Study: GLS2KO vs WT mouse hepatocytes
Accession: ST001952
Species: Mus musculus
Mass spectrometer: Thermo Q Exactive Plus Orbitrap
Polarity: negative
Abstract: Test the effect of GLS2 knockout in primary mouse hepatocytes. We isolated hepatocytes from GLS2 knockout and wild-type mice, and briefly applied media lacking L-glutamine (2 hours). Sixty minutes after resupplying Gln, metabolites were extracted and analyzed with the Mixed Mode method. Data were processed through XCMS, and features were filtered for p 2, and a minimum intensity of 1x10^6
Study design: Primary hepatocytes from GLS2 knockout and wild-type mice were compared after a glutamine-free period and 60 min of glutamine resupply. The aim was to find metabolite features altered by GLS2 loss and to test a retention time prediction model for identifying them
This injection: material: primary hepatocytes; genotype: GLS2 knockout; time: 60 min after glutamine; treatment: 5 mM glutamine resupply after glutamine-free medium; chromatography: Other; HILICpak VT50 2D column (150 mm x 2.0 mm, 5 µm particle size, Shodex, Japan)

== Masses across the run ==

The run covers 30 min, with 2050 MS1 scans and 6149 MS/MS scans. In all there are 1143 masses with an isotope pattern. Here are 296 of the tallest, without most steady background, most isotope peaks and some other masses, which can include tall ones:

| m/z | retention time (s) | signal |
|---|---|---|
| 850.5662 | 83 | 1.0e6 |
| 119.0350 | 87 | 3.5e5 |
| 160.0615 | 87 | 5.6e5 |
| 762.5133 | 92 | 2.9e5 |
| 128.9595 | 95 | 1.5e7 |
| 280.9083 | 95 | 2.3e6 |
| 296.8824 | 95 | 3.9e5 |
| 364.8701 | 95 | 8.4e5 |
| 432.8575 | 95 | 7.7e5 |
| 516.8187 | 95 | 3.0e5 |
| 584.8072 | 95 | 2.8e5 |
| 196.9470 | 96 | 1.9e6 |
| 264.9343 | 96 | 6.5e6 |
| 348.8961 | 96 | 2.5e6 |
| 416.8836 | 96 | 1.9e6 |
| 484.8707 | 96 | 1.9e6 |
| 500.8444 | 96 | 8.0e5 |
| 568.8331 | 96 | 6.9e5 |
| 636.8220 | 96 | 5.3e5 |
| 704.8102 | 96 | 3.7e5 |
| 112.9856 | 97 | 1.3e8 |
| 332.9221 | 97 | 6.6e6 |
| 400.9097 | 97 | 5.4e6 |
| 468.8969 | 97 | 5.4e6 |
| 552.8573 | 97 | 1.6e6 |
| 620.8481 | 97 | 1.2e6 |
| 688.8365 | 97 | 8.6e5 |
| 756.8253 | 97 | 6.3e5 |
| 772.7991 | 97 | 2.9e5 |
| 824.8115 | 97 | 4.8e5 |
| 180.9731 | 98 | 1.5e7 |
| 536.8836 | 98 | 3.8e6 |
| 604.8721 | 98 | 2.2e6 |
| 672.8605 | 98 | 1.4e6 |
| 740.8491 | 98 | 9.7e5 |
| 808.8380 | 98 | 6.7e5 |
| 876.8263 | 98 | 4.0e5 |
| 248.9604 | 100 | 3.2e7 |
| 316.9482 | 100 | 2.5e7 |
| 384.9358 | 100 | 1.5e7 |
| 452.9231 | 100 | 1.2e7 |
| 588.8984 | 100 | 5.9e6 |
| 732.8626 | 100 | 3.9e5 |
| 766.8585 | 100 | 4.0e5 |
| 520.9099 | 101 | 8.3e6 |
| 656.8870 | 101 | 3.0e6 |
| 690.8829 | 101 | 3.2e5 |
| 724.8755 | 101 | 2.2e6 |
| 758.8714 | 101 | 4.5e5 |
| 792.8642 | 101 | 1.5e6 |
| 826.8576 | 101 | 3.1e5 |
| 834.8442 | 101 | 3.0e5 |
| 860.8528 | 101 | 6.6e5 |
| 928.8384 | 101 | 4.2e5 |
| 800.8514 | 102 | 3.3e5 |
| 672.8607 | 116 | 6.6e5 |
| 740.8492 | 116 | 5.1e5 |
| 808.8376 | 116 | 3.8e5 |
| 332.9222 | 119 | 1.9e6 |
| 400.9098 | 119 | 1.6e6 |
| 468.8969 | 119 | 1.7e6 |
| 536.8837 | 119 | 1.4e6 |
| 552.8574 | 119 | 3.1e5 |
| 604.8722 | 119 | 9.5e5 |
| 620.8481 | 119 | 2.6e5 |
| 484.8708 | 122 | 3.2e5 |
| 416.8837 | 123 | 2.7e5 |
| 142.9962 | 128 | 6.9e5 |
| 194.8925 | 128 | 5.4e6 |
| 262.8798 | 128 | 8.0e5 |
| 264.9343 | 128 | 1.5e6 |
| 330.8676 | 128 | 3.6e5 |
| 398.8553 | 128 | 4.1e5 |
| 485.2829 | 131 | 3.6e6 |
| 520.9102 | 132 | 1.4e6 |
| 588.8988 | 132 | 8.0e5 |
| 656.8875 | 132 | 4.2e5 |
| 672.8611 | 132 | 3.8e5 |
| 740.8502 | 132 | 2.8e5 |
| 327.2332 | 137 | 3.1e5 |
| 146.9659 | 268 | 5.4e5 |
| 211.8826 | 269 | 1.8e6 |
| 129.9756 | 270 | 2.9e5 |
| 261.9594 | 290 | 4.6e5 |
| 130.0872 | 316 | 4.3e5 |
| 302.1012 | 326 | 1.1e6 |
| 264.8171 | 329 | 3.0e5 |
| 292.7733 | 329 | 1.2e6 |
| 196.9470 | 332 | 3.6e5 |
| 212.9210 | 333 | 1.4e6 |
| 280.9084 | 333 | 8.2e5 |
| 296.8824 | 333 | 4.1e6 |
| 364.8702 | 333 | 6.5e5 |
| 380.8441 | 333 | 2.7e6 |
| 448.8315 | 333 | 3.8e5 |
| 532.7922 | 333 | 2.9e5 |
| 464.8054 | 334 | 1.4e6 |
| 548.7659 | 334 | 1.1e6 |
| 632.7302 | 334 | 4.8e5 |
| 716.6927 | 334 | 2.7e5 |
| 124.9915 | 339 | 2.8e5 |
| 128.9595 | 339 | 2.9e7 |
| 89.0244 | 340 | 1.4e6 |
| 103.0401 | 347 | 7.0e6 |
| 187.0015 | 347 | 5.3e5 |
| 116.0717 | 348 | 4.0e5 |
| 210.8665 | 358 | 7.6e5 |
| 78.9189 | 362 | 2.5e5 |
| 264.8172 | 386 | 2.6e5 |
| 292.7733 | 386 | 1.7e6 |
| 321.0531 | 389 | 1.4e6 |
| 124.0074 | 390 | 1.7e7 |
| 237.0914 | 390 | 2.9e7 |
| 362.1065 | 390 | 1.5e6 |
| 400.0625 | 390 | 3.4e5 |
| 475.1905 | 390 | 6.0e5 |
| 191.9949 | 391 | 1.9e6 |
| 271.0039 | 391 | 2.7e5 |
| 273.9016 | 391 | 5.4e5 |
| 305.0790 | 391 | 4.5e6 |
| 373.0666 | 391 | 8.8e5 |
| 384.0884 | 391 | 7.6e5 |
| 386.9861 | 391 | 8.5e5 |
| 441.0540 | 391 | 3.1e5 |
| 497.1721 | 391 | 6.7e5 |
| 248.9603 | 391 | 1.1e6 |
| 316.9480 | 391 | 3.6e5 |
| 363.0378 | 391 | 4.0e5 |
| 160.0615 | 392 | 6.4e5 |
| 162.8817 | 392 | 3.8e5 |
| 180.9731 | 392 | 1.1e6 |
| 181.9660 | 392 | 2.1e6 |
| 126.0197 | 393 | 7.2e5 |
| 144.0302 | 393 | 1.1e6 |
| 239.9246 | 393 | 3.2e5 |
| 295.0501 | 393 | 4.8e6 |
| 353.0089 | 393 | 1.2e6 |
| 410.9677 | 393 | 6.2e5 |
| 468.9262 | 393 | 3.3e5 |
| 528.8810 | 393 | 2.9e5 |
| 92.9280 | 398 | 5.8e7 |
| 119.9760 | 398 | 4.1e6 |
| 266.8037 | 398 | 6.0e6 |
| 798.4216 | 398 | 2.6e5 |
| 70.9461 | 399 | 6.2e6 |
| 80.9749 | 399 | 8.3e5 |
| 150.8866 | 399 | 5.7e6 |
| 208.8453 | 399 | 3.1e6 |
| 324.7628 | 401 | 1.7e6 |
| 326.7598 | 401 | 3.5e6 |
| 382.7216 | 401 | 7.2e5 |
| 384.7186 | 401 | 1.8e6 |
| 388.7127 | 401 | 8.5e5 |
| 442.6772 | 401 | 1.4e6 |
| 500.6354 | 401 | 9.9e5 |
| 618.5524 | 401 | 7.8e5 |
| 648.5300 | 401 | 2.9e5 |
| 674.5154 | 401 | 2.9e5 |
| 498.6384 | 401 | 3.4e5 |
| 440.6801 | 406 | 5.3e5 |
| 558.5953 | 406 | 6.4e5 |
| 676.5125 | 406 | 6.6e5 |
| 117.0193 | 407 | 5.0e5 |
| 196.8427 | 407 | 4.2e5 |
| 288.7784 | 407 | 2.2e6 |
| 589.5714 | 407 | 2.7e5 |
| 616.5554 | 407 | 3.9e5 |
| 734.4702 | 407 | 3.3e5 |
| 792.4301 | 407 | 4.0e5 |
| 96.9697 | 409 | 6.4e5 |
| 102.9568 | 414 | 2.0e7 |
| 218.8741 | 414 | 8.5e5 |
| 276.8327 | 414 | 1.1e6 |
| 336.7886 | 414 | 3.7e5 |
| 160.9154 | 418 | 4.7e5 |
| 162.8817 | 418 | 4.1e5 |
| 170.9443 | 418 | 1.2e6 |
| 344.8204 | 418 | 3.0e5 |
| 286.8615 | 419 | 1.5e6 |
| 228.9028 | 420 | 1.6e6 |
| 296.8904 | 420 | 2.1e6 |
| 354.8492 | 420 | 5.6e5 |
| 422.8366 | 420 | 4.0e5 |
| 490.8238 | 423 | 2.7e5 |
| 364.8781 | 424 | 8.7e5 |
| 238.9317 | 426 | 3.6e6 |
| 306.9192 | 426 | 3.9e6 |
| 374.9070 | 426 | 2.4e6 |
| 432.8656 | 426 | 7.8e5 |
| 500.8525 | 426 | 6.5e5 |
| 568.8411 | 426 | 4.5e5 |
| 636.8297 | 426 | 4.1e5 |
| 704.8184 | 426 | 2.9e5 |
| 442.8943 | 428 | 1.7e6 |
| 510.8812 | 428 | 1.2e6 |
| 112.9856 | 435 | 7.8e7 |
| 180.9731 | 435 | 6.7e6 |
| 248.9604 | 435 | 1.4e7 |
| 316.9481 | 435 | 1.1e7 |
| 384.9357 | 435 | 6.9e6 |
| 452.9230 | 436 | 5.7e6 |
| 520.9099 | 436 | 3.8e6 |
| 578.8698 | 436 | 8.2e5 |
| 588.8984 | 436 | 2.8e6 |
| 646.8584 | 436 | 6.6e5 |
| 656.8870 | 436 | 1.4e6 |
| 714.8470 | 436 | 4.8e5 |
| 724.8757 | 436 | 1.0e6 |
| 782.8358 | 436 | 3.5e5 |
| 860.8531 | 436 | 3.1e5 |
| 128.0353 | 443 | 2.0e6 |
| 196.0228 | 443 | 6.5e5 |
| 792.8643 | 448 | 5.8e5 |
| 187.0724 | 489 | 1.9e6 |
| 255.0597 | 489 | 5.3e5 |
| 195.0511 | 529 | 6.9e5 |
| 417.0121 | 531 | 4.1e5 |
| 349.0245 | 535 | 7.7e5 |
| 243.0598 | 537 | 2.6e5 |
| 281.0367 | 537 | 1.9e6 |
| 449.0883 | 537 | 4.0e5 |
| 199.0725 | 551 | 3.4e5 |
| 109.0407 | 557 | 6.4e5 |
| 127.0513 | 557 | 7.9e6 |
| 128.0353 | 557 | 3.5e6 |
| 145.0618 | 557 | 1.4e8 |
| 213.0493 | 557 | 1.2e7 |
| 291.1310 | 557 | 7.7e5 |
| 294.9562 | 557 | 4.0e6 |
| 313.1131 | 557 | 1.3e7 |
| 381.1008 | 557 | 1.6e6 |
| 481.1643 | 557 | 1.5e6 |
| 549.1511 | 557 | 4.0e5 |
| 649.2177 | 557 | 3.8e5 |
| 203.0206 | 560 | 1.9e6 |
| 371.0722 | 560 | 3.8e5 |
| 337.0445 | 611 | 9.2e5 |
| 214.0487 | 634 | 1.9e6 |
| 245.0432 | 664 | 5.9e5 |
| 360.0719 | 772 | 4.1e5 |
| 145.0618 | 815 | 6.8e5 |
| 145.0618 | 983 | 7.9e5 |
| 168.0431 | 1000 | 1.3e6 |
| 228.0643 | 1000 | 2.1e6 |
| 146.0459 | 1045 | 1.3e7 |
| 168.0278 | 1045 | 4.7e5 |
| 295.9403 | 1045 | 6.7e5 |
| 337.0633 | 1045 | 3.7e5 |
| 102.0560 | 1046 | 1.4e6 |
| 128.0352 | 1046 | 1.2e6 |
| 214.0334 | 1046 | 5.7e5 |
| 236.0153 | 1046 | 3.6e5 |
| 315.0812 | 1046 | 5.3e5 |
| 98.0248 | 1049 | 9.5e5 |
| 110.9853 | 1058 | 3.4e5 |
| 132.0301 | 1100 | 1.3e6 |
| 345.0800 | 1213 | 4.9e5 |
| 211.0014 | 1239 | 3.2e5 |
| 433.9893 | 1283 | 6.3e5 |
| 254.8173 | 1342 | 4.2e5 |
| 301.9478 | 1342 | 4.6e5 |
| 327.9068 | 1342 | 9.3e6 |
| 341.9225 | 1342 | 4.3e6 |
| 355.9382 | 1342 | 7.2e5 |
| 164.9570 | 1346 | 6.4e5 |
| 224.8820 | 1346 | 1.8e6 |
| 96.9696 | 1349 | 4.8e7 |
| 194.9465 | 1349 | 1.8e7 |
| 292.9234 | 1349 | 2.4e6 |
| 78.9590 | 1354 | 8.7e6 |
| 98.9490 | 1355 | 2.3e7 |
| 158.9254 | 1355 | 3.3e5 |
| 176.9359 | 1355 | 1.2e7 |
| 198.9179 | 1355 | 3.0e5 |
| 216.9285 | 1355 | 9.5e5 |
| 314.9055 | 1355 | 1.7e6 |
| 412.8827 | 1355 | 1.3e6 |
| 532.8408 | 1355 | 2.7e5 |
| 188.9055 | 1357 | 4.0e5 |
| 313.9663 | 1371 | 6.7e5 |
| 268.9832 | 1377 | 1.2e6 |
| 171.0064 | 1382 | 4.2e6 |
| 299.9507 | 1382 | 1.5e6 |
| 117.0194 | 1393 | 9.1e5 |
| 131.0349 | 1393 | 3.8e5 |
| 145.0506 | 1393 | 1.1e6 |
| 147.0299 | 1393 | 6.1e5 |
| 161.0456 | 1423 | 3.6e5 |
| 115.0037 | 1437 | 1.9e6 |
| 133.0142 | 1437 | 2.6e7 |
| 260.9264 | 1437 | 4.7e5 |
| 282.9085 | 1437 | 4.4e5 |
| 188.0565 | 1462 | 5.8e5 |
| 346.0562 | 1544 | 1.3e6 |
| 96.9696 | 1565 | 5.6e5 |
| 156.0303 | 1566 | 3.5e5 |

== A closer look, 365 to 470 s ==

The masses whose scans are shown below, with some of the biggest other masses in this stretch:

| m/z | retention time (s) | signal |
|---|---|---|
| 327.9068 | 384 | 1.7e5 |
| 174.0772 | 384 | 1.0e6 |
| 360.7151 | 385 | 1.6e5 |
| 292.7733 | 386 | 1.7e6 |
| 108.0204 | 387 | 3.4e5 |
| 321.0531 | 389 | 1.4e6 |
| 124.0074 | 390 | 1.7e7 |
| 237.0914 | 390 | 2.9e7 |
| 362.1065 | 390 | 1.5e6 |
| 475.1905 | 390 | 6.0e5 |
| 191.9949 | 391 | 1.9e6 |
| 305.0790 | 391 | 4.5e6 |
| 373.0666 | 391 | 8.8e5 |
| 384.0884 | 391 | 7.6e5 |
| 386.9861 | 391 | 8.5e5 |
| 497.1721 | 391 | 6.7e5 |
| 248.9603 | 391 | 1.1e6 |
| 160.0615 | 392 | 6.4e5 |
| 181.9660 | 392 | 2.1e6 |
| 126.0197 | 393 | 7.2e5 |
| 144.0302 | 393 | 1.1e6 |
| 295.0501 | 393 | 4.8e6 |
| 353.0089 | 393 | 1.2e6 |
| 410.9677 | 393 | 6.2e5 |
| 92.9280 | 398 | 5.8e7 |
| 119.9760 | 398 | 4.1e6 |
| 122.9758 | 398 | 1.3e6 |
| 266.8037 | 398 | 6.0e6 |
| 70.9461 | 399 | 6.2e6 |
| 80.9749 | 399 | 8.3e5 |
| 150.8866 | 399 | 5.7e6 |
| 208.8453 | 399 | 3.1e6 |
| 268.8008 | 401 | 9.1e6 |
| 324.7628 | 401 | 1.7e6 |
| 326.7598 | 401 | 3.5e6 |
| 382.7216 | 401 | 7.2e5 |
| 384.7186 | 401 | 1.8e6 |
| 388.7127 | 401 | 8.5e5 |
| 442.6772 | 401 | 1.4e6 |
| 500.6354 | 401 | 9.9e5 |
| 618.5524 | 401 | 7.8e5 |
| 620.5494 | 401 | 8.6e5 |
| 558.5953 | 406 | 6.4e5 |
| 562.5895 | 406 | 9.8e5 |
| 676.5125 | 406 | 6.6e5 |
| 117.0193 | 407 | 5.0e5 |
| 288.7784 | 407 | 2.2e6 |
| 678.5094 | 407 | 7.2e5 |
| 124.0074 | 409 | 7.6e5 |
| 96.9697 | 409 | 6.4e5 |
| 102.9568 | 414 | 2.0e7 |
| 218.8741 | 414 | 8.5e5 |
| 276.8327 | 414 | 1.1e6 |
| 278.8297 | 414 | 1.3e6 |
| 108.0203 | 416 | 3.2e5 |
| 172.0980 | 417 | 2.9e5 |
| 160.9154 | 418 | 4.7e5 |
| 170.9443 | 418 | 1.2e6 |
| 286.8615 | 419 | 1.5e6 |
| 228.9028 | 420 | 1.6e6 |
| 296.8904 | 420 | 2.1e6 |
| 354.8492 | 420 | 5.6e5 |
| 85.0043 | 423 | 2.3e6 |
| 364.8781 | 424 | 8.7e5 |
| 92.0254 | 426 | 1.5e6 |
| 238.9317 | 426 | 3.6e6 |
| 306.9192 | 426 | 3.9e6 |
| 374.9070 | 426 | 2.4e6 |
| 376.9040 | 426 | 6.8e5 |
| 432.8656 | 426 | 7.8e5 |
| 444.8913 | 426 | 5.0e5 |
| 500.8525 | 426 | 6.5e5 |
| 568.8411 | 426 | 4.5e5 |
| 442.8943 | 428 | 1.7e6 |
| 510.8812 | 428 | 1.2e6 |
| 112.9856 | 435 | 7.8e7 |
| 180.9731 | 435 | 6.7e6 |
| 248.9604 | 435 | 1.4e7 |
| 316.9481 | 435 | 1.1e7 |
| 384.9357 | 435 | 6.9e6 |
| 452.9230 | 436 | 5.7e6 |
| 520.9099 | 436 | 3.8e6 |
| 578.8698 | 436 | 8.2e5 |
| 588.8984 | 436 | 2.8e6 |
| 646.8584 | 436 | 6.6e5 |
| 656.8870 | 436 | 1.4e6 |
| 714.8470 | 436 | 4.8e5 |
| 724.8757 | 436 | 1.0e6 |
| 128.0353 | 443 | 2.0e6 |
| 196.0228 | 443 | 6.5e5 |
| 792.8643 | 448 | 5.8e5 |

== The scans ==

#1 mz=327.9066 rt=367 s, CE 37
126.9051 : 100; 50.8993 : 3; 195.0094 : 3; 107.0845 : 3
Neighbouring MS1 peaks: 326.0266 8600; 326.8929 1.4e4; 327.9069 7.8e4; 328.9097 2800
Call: Likely inorganic or metal-containing ion.

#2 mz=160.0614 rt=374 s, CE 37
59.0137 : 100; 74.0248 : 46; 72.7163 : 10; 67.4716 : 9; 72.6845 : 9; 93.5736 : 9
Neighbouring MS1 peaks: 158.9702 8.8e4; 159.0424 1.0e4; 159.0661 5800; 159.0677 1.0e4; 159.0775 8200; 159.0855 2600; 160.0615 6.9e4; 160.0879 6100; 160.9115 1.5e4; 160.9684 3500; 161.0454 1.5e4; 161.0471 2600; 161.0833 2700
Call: Ion formula C6H10NO4-; adduct and structure open.
Peak assignments: m/z 74.0248 C2H4NO2- (C4H6O2 lost); m/z 59.0137 C2H3O2- (C4H7NO2 lost)

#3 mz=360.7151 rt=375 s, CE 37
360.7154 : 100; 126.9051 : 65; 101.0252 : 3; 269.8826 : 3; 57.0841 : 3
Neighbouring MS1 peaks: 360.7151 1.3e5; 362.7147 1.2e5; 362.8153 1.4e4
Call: Likely inorganic or metal-containing ion.

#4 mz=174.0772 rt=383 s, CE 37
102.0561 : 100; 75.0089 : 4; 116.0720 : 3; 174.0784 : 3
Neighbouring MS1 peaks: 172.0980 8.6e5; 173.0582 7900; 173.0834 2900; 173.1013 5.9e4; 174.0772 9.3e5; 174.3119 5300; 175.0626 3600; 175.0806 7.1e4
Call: Likely formula C7H13NO4 ([M-H]-, ion C7H12NO4-). Likely class: Carboxylic acids and derivatives.
Peak assignments: m/z 174.0784 C7H12NO4- (precursor); m/z 102.0561 C4H8NO2- (C3H4O2 lost); m/z 75.0089 C2H3O3- (C5H9NO lost)

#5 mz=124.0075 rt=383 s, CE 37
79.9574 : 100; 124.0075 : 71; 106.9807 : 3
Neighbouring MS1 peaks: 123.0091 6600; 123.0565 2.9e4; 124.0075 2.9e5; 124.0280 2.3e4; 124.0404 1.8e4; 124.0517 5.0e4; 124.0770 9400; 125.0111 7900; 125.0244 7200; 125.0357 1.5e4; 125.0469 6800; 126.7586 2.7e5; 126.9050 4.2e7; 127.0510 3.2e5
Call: [M-H]- of C2H7NO3S: Taurine, NCCS(=O)(=O)O, or an isomer much like it. Likely class: Organic sulfonic acids and derivatives.
Candidates for C2H7NO3S [M-H]-, with the chance of each: Taurine, NCCS(=O)(=O)O (48%); something else (52%)

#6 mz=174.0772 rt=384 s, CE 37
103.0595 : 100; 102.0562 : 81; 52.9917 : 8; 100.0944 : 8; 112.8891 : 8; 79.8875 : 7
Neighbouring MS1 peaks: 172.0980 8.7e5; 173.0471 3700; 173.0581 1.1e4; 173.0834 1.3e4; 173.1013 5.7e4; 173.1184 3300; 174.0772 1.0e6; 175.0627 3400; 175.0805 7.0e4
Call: Likely formula C7H13NO4 ([M-H]-, ion C7H12NO4-). Much of the strong signal is not assigned to this ion.

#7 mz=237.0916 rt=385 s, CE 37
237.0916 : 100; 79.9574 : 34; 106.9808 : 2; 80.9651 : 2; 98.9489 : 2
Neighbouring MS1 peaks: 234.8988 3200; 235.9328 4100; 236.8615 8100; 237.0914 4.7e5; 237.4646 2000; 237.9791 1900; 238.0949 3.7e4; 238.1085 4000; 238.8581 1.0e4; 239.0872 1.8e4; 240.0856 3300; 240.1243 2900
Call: C8H18N2O4S, seen as [M-H]-; assigned to 4-(2-Hydroxyethyl)-1-piperazineethanesulfonic acid, O=S(=O)(O)CCN1CCN(CCO)CC1. Likely class: Diazinanes.
Peak assignments: m/z 237.0916 C8H17N2O4S- (precursor); m/z 106.9808 C2H3O3S- (C6H14N2O lost); m/z 80.9651 HO3S- (C8H16N2O lost)
Candidates for C8H18N2O4S [M-H]-, with the chance of each: 4-(2-Hydroxyethyl)-1-piperazineethanesulfonic acid, O=S(=O)(O)CCN1CCN(CCO)CC1 (93%); something else (7%)

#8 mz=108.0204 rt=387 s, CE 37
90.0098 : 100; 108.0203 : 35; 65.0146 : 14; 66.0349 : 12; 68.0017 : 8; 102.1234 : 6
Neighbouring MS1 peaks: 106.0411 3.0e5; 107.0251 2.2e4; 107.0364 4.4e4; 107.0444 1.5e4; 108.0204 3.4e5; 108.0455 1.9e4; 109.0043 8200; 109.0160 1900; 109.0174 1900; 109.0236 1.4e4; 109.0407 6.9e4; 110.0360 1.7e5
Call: Likely formula C4H3N3O ([M-H]-, ion C4H2N3O-).
Peak assignments: m/z 108.0203 C4H2N3O- (precursor); m/z 90.0098 C4N3- (H2O lost); m/z 65.0146 C3HN2- (HNCO lost)
Candidates for C4H3N3O [M-H]-, with the chance of each: 2-[amino(hydroxy)methylidene]propanedinitrile, N#CC(C#N)=C(N)O (20%); N#CCC(C#N)=NO (in silico) (11%); 2-[(hydroxyamino)methylidene]propanedinitrile, N#CC(C#N)=CNO (7%); something else (62%)

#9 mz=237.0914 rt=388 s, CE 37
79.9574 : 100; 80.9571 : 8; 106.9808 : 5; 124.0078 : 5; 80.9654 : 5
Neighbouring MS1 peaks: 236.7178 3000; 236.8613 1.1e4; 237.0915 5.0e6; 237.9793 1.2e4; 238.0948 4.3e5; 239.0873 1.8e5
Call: C8H18N2O4S, seen as [M-H]-; assigned to 4-(2-Hydroxyethyl)-1-piperazineethanesulfonic acid, O=S(=O)(O)CCN1CCN(CCO)CC1.
Peak assignments: m/z 124.0078 C2H6NO3S- taurine; m/z 106.9808 C2H3O3S- (C6H14N2O lost); m/z 80.9654 HO3S- (C8H16N2O lost)
Candidates for C8H18N2O4S [M-H]-, with the chance of each: 4-(2-Hydroxyethyl)-1-piperazineethanesulfonic acid, O=S(=O)(O)CCN1CCN(CCO)CC1 (94%); something else (6%)

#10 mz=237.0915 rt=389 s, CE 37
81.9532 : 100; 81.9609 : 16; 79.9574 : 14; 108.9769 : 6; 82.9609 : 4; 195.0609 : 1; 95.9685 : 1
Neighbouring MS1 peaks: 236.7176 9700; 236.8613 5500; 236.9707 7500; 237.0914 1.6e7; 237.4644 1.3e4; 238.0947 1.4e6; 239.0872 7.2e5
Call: Likely inorganic or metal-containing ion.

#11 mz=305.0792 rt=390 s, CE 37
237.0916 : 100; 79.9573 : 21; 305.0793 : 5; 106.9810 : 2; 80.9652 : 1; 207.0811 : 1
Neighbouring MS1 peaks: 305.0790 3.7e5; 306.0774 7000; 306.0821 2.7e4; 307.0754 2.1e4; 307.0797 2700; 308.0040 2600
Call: Comes out with scan 7, and together they fit one molecule, C8H18N2O4S, as [M-H]- there and [M-H+HCOONa]- here. C8H18N2O4S, seen as [M-H+HCOONa]-; assigned to 4-(2-Hydroxyethyl)-1-piperazineethanesulfonic acid, O=S(=O)(O)CCN1CCN(CCO)CC1. Likely class: Diazinanes. Another ion of the same compound would help confirm this.
Peak assignments: m/z 305.0793 C9H18N2NaO6S- (precursor); m/z 237.0916 C8H17N2O4S- (CHNaO2 lost)

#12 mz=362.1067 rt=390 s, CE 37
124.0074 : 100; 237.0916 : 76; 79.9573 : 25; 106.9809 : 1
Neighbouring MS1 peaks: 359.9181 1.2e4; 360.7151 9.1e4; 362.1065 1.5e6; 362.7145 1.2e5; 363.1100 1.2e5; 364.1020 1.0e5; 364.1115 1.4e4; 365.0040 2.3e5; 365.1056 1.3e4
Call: Ion formula probably C18H20NO5S-.
Peak assignments: m/z 237.0916 C16H13O2- (C2H7NO3S lost); m/z 124.0074 C2H6NO3S-

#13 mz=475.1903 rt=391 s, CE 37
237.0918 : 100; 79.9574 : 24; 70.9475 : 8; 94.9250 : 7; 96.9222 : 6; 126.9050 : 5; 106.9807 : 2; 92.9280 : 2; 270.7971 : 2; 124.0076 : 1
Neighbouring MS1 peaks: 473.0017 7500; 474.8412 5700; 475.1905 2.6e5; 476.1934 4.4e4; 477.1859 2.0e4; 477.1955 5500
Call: Comes out with scan 7, and together they fit one molecule, C8H18N2O4S, as [M-H]- there and [2M-H]- here. So this ion is probably C16H35N4O8S2-.

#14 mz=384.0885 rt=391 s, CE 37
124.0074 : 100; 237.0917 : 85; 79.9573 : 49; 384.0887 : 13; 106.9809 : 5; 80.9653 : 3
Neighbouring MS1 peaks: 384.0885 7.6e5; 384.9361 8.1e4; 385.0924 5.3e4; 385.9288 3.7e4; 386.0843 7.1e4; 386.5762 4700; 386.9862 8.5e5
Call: Likely formula C18H21NO5S ([M+Na-2H]-, ion C18H19NNaO5S-). Another ion of the same compound would help confirm this.
Peak assignments: m/z 384.0887 C18H19NNaO5S- (precursor); m/z 237.0917 C16H13O2- (C2H6NNaO3S lost); m/z 124.0074 C2H6NO3S-; m/z 106.9809 C2H3O3S-

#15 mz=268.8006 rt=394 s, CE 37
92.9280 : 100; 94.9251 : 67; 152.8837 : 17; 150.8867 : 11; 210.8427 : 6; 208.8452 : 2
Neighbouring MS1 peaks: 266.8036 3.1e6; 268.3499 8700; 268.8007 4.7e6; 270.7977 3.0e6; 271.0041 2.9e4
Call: Likely inorganic or metal-containing ion.

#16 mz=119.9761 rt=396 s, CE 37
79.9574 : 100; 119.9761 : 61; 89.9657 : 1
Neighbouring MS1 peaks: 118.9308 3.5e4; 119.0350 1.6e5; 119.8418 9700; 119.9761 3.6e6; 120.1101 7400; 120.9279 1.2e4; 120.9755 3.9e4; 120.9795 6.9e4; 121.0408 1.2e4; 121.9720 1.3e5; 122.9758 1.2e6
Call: Likely formula C2H3NO3S ([M-H]-, ion C2H2NO3S-).
Candidates for C2H3NO3S [M-H]-, with the chance of each: cyanomethanesulfonic acid, N#CCS(=O)(=O)O (45%); 1H-azirine-2-sulfonic acid, O=S(=O)(O)C1=CN1 (3%); something else (52%)

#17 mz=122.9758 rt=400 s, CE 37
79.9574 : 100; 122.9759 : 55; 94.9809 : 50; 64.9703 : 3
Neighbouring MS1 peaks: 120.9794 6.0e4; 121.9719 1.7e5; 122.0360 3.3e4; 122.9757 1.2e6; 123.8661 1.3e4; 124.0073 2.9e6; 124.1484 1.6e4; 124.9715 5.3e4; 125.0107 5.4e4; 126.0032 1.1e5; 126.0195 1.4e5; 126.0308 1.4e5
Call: Likely formula C2H4O4S ([M-H]-, ion C2H3O4S-). Likely class: Organic sulfonic acids and derivatives.
Peak assignments: m/z 122.9759 C2H3O4S- (precursor); m/z 94.9809 CH3O3S- (CO lost)
Candidates for C2H4O4S [M-H]-, with the chance of each: Sulfoacetaldehyde, O=CCS(=O)(=O)O (48%); oxirane-2-sulfonic acid, O=S(=O)(O)C1CO1 (4%); something else (48%)

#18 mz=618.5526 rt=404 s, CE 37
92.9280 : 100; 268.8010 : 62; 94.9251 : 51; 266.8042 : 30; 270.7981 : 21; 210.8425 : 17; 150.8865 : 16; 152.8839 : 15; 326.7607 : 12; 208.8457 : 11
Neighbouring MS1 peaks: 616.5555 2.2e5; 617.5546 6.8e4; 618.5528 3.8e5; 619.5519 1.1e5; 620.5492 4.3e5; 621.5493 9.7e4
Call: Likely inorganic or metal-containing ion.

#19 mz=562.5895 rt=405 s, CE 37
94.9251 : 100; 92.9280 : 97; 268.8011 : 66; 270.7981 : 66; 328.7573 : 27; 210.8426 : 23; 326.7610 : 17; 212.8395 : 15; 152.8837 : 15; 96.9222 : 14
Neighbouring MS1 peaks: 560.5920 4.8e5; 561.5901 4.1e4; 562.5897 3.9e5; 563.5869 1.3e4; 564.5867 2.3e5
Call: Likely inorganic or metal-containing ion.

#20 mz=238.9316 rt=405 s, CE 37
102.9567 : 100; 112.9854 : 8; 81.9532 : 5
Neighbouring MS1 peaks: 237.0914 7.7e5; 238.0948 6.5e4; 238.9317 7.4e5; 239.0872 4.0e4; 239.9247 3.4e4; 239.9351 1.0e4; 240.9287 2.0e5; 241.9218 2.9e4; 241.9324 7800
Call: Likely inorganic or metal-containing ion.

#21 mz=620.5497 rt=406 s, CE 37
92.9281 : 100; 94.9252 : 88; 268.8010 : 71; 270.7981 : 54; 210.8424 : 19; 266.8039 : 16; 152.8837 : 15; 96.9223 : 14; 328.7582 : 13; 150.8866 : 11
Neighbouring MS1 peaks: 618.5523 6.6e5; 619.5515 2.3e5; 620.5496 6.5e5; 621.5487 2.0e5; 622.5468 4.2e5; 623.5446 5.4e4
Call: Likely inorganic or metal-containing ion.

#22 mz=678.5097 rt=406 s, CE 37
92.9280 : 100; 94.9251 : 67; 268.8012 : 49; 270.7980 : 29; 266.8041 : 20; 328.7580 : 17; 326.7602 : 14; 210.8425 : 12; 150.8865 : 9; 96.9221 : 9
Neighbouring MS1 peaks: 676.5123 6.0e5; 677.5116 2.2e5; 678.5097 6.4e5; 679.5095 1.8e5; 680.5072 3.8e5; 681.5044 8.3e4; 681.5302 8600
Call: Likely inorganic or metal-containing ion.

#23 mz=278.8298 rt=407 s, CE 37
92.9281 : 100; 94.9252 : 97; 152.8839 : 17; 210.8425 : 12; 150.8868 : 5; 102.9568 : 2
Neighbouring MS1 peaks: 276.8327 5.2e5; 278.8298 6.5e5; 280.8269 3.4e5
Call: Likely inorganic or metal-containing ion.

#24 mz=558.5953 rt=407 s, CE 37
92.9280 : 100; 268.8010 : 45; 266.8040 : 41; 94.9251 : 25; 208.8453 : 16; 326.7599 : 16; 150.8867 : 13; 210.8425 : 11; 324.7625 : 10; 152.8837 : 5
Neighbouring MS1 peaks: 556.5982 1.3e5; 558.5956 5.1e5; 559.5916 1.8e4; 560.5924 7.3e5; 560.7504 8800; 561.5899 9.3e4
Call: Likely inorganic or metal-containing ion.

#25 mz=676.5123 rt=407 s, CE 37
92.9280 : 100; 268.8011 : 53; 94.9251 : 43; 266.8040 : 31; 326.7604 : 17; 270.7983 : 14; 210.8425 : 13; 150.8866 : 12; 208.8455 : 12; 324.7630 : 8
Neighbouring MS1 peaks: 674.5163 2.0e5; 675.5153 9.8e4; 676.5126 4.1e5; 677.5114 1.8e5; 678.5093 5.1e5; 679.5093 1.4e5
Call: Likely inorganic or metal-containing ion.

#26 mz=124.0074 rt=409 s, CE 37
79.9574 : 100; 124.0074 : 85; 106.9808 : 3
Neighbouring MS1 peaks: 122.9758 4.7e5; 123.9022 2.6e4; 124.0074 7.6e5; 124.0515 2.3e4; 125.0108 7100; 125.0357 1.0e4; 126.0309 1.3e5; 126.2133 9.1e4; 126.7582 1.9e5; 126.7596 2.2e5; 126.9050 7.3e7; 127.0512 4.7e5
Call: [M-H]- of C2H7NO3S: Taurine, NCCS(=O)(=O)O, or an isomer much like it. Likely class: Organic sulfonic acids and derivatives.
Candidates for C2H7NO3S [M-H]-, with the chance of each: Taurine, NCCS(=O)(=O)O (48%); something else (52%)

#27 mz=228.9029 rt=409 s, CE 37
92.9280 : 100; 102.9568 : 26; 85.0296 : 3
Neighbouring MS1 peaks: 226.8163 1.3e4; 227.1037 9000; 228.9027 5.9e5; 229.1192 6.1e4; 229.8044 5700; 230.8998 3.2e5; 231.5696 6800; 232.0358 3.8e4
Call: Likely inorganic or metal-containing ion.

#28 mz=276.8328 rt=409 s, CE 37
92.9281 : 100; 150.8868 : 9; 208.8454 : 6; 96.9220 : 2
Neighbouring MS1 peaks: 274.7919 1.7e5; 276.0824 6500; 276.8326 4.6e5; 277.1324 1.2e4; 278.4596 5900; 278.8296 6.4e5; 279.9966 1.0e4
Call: Likely inorganic or metal-containing ion.

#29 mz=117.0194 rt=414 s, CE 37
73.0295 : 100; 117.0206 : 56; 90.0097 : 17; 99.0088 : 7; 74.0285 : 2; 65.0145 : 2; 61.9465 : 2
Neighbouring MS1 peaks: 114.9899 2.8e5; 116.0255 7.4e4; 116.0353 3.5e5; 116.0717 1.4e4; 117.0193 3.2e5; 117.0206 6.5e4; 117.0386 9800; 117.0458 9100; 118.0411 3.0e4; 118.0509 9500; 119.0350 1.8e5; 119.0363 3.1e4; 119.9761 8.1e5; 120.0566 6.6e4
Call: [M-H]- of C4H6O4, probably Succinic acid, O=C(O)CCC(=O)O.
Peak assignments: m/z 117.0206 C4H5O4- (precursor); m/z 99.0088 C4H3O3- (H2O lost); m/z 73.0295 C3H5O2- (CO2 lost)
Candidates for C4H6O4 [M-H]-, with the chance of each: Succinic acid, O=C(O)CCC(=O)O (76%); something else (24%)

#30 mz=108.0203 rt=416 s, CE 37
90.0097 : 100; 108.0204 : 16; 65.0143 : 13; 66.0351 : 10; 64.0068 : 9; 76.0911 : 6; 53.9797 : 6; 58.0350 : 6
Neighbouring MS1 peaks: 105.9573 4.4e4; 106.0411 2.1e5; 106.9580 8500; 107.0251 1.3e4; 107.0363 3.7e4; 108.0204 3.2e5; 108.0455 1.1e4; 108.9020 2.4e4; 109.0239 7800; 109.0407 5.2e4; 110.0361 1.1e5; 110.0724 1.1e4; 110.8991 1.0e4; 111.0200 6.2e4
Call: Likely formula C4H3N3O ([M-H]-, ion C4H2N3O-).
Peak assignments: m/z 108.0204 C4H2N3O- (precursor); m/z 90.0097 C4N3- (H2O lost); m/z 65.0143 C3HN2- (HNCO lost)
Candidates for C4H3N3O [M-H]-, with the chance of each: 2-[amino(hydroxy)methylidene]propanedinitrile, N#CC(C#N)=C(N)O (20%); N#CCC(C#N)=NO (in silico) (11%); 2-[(hydroxyamino)methylidene]propanedinitrile, N#CC(C#N)=CNO (7%); something else (62%)

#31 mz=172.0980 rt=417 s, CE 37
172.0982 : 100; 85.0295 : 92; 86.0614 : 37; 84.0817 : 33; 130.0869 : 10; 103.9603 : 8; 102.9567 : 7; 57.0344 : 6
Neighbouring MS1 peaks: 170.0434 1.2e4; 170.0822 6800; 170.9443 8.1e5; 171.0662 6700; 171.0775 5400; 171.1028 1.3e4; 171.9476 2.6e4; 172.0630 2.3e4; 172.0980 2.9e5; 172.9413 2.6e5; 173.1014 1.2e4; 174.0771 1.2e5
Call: Ion formula C8H14NO3-; adduct and structure open.
Peak assignments: m/z 172.0982 C8H14NO3- (precursor); m/z 130.0869 C6H12NO2- (C2H2O lost); m/z 86.0614 C4H8NO- (C4H6O2 lost); m/z 85.0295 C4H5O2- (C4H9NO lost); m/z 84.0817 C5H10N- (C3H4O3 lost); m/z 57.0344 C3H5O- (C5H9NO2 lost)

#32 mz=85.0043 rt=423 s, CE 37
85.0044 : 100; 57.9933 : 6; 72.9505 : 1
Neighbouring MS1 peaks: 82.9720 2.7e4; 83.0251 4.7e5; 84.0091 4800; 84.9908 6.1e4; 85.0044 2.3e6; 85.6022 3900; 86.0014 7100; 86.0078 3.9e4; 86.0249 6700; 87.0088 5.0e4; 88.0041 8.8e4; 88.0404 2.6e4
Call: Likely formula C2H2N2O2 ([M-H]-, ion C2HN2O2-).
Peak assignments: m/z 85.0044 C2HN2O2- (precursor); m/z 57.9933 CNO2- (HCN lost)

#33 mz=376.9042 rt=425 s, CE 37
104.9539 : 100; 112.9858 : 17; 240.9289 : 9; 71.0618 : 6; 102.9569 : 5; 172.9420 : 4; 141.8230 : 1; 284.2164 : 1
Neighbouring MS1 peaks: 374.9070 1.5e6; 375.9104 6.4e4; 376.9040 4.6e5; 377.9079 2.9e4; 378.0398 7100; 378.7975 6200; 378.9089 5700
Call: Likely inorganic or metal-containing ion.

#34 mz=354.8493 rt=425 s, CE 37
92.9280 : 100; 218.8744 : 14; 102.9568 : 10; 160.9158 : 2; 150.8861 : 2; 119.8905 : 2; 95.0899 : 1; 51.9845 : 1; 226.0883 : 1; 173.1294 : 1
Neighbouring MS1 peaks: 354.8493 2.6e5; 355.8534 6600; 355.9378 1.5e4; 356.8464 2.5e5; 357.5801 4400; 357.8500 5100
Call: Likely inorganic or metal-containing ion.

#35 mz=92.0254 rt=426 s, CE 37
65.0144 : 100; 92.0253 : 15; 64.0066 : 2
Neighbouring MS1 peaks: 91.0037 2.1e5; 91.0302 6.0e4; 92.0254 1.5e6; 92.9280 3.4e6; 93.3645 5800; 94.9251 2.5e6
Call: Likely formula C4H3N3 ([M-H]-, ion C4H2N3-). Likely class: Organonitrogen compounds.
Peak assignments: m/z 92.0253 C4H2N3- (precursor); m/z 65.0144 C3HN2- (HCN lost)
Candidates for C4H3N3 [M-H]-, with the chance of each: 2-(aminomethylidene)propanedinitrile, N#CC(C#N)=CN (29%); 2-aminobut-2-enedinitrile, N#CC=C(N)C#N (5%); 1H-pyrazole-4-carbonitrile, N#Cc1cn[nH]c1 (4%); something else (62%)

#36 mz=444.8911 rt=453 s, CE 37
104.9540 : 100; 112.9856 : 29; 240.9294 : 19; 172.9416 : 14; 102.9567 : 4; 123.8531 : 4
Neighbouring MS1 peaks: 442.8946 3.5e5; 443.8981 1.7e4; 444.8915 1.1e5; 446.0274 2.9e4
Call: Likely inorganic or metal-containing ion.

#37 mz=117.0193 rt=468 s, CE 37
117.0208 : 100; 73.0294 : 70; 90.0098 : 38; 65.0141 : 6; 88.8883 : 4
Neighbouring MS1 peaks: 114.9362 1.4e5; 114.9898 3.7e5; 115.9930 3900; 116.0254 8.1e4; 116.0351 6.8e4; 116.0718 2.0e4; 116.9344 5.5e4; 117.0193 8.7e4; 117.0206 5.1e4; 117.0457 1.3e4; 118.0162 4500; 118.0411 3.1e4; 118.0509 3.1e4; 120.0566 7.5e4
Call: Likely formula C4H6O4 ([M-H]-, ion C4H5O4-).
Peak assignments: m/z 117.0208 C4H5O4- (precursor); m/z 73.0294 C3H5O2- (CO2 lost)
Candidates for C4H6O4 [M-H]-, with the chance of each: Succinic acid, O=C(O)CCC(=O)O (8%); CC(O)C(=O)C(=O)O (7%); 2-(2-hydroxyoxiran-2-yl)acetic acid, O=C(O)CC1(O)CO1 (6%); Methylmalonic acid, CC(C(=O)O)C(=O)O (4%); 3-methoxyoxirane-2-carboxylic acid, COC1OC1C(=O)O (3%); something else (72%)

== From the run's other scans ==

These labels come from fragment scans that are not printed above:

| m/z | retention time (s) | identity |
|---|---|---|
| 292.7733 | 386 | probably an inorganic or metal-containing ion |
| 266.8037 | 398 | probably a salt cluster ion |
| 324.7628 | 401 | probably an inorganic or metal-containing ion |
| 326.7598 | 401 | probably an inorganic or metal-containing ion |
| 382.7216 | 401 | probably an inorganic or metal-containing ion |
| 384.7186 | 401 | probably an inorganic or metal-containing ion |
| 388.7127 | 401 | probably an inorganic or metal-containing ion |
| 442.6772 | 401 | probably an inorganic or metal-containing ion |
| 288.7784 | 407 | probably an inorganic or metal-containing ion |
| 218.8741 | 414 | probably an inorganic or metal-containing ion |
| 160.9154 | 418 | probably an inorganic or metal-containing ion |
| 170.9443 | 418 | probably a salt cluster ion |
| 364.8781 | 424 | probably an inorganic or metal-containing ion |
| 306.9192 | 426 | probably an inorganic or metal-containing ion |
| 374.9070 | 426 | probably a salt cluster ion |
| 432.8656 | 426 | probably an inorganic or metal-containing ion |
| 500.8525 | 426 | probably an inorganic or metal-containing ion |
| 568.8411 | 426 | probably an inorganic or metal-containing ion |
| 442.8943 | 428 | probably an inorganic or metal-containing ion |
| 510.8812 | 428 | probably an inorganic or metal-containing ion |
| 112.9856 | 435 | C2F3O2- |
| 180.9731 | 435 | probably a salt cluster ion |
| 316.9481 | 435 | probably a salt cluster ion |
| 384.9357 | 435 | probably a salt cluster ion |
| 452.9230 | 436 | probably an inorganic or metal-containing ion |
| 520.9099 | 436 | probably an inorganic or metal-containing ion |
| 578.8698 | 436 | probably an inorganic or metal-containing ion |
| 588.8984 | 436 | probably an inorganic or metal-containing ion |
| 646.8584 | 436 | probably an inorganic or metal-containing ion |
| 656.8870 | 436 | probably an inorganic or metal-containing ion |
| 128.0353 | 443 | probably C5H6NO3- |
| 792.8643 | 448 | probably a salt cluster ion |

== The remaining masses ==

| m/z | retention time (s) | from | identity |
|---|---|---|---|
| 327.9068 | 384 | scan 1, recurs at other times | probably an inorganic or metal-containing ion (perhaps background, or a peak's tail) |
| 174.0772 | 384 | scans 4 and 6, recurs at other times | probably C7H13NO4 [M-H]- (perhaps background, or a peak's tail) |
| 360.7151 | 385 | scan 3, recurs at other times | probably an inorganic or metal-containing ion (perhaps background, or a peak's tail) |
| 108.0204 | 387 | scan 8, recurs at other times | probably C4H3N3O [M-H]- (perhaps background, or a peak's tail) |
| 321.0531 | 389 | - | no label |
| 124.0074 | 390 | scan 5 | Taurine or an isomer, C2H7NO3S [M-H]- |
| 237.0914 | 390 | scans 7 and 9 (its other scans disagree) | 4-(2-Hydroxyethyl)-1-piperazineethanesulfonic acid, C8H18N2O4S [M-H]-, usually a lab contaminant |
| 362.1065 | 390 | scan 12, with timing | probably [M-H]- of the molecule that gives 384.0884 (C18H21NO5S) |
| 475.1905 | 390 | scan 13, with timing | probably [2M-H]- of the molecule that gives 237.0914 (C8H18N2O4S), usually a lab contaminant |
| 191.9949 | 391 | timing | probably [M-H+HCOONa]- of the molecule that gives 124.0074 (Taurine or an isomer) |
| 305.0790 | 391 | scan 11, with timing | probably [M-H+HCOONa]- of the molecule that gives 237.0914 (C8H18N2O4S), usually a lab contaminant |
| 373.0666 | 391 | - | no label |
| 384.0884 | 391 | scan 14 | probably C18H21NO5S [M+Na-2H]- |
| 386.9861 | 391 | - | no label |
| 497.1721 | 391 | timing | probably [2M+Na-2H]- of the molecule that gives 237.0914 (C8H18N2O4S), usually a lab contaminant |
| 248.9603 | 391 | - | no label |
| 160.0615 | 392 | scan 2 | C6H10NO4- |
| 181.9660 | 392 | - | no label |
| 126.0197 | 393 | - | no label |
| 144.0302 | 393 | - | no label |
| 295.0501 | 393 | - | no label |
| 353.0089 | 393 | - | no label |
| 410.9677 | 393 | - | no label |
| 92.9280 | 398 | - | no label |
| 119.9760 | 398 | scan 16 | probably C2H3NO3S [M-H]- |
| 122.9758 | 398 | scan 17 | probably C2H4O4S [M-H]- |
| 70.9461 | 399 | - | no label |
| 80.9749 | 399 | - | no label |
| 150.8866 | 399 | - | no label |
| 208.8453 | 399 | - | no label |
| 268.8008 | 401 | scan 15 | probably an inorganic or metal-containing ion |
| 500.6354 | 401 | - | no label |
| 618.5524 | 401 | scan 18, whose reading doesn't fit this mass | no label |
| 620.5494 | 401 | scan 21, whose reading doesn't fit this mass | no label |
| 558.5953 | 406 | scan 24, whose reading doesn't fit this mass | no label |
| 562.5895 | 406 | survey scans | probably an isotope peak of 560.5923 |
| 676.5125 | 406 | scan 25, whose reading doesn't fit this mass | no label |
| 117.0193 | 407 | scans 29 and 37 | likely Succinic acid, C4H6O4 [M-H]- |
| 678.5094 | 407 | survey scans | probably an isotope peak of 676.5125 |
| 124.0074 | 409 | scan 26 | Taurine or an isomer, C2H7NO3S [M-H]- |
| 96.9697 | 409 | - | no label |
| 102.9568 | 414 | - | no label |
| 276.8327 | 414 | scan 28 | probably an inorganic or metal-containing ion |
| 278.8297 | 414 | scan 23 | probably an inorganic or metal-containing ion |
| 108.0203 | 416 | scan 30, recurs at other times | probably C4H3N3O [M-H]- (perhaps background, or a peak's tail) |
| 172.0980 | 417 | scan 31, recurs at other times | C8H14NO3- (perhaps background, or a peak's tail) |
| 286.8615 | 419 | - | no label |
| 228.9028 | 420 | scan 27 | probably an inorganic or metal-containing ion |
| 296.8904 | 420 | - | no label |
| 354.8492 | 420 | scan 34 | probably an inorganic or metal-containing ion |
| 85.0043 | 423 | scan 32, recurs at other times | probably C2H2N2O2 [M-H]- (perhaps background, or a peak's tail) |
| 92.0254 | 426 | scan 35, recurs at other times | probably C4H3N3 [M-H]- (perhaps background, or a peak's tail) |
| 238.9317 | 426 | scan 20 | probably an inorganic or metal-containing ion |
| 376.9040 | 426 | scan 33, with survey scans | probably an isotope peak of 374.9070 |
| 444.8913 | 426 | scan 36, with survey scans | probably an isotope peak of 442.8943 |
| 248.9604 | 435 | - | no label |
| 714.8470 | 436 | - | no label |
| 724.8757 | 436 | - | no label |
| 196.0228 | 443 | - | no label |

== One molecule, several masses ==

- At 390 s, 4 masses probably come from one molecule, 4-(2-Hydroxyethyl)-1-piperazineethanesulfonic acid (C8H18N2O4S), usually a lab contaminant: 237.0914 [M-H]-, 305.0790 [M-H+HCOONa]-, 475.1905 [2M-H]- and 497.1721 [2M+Na-2H]-.
- At 390 s, 2 masses probably come from one molecule, Taurine or an isomer (C2H7NO3S): 124.0074 [M-H]- and 191.9949 [M-H+HCOONa]-.
- At 391 s, 2 masses probably come from one molecule, C18H21NO5S: 384.0884 [M+Na-2H]- and 362.1065 [M-H]-.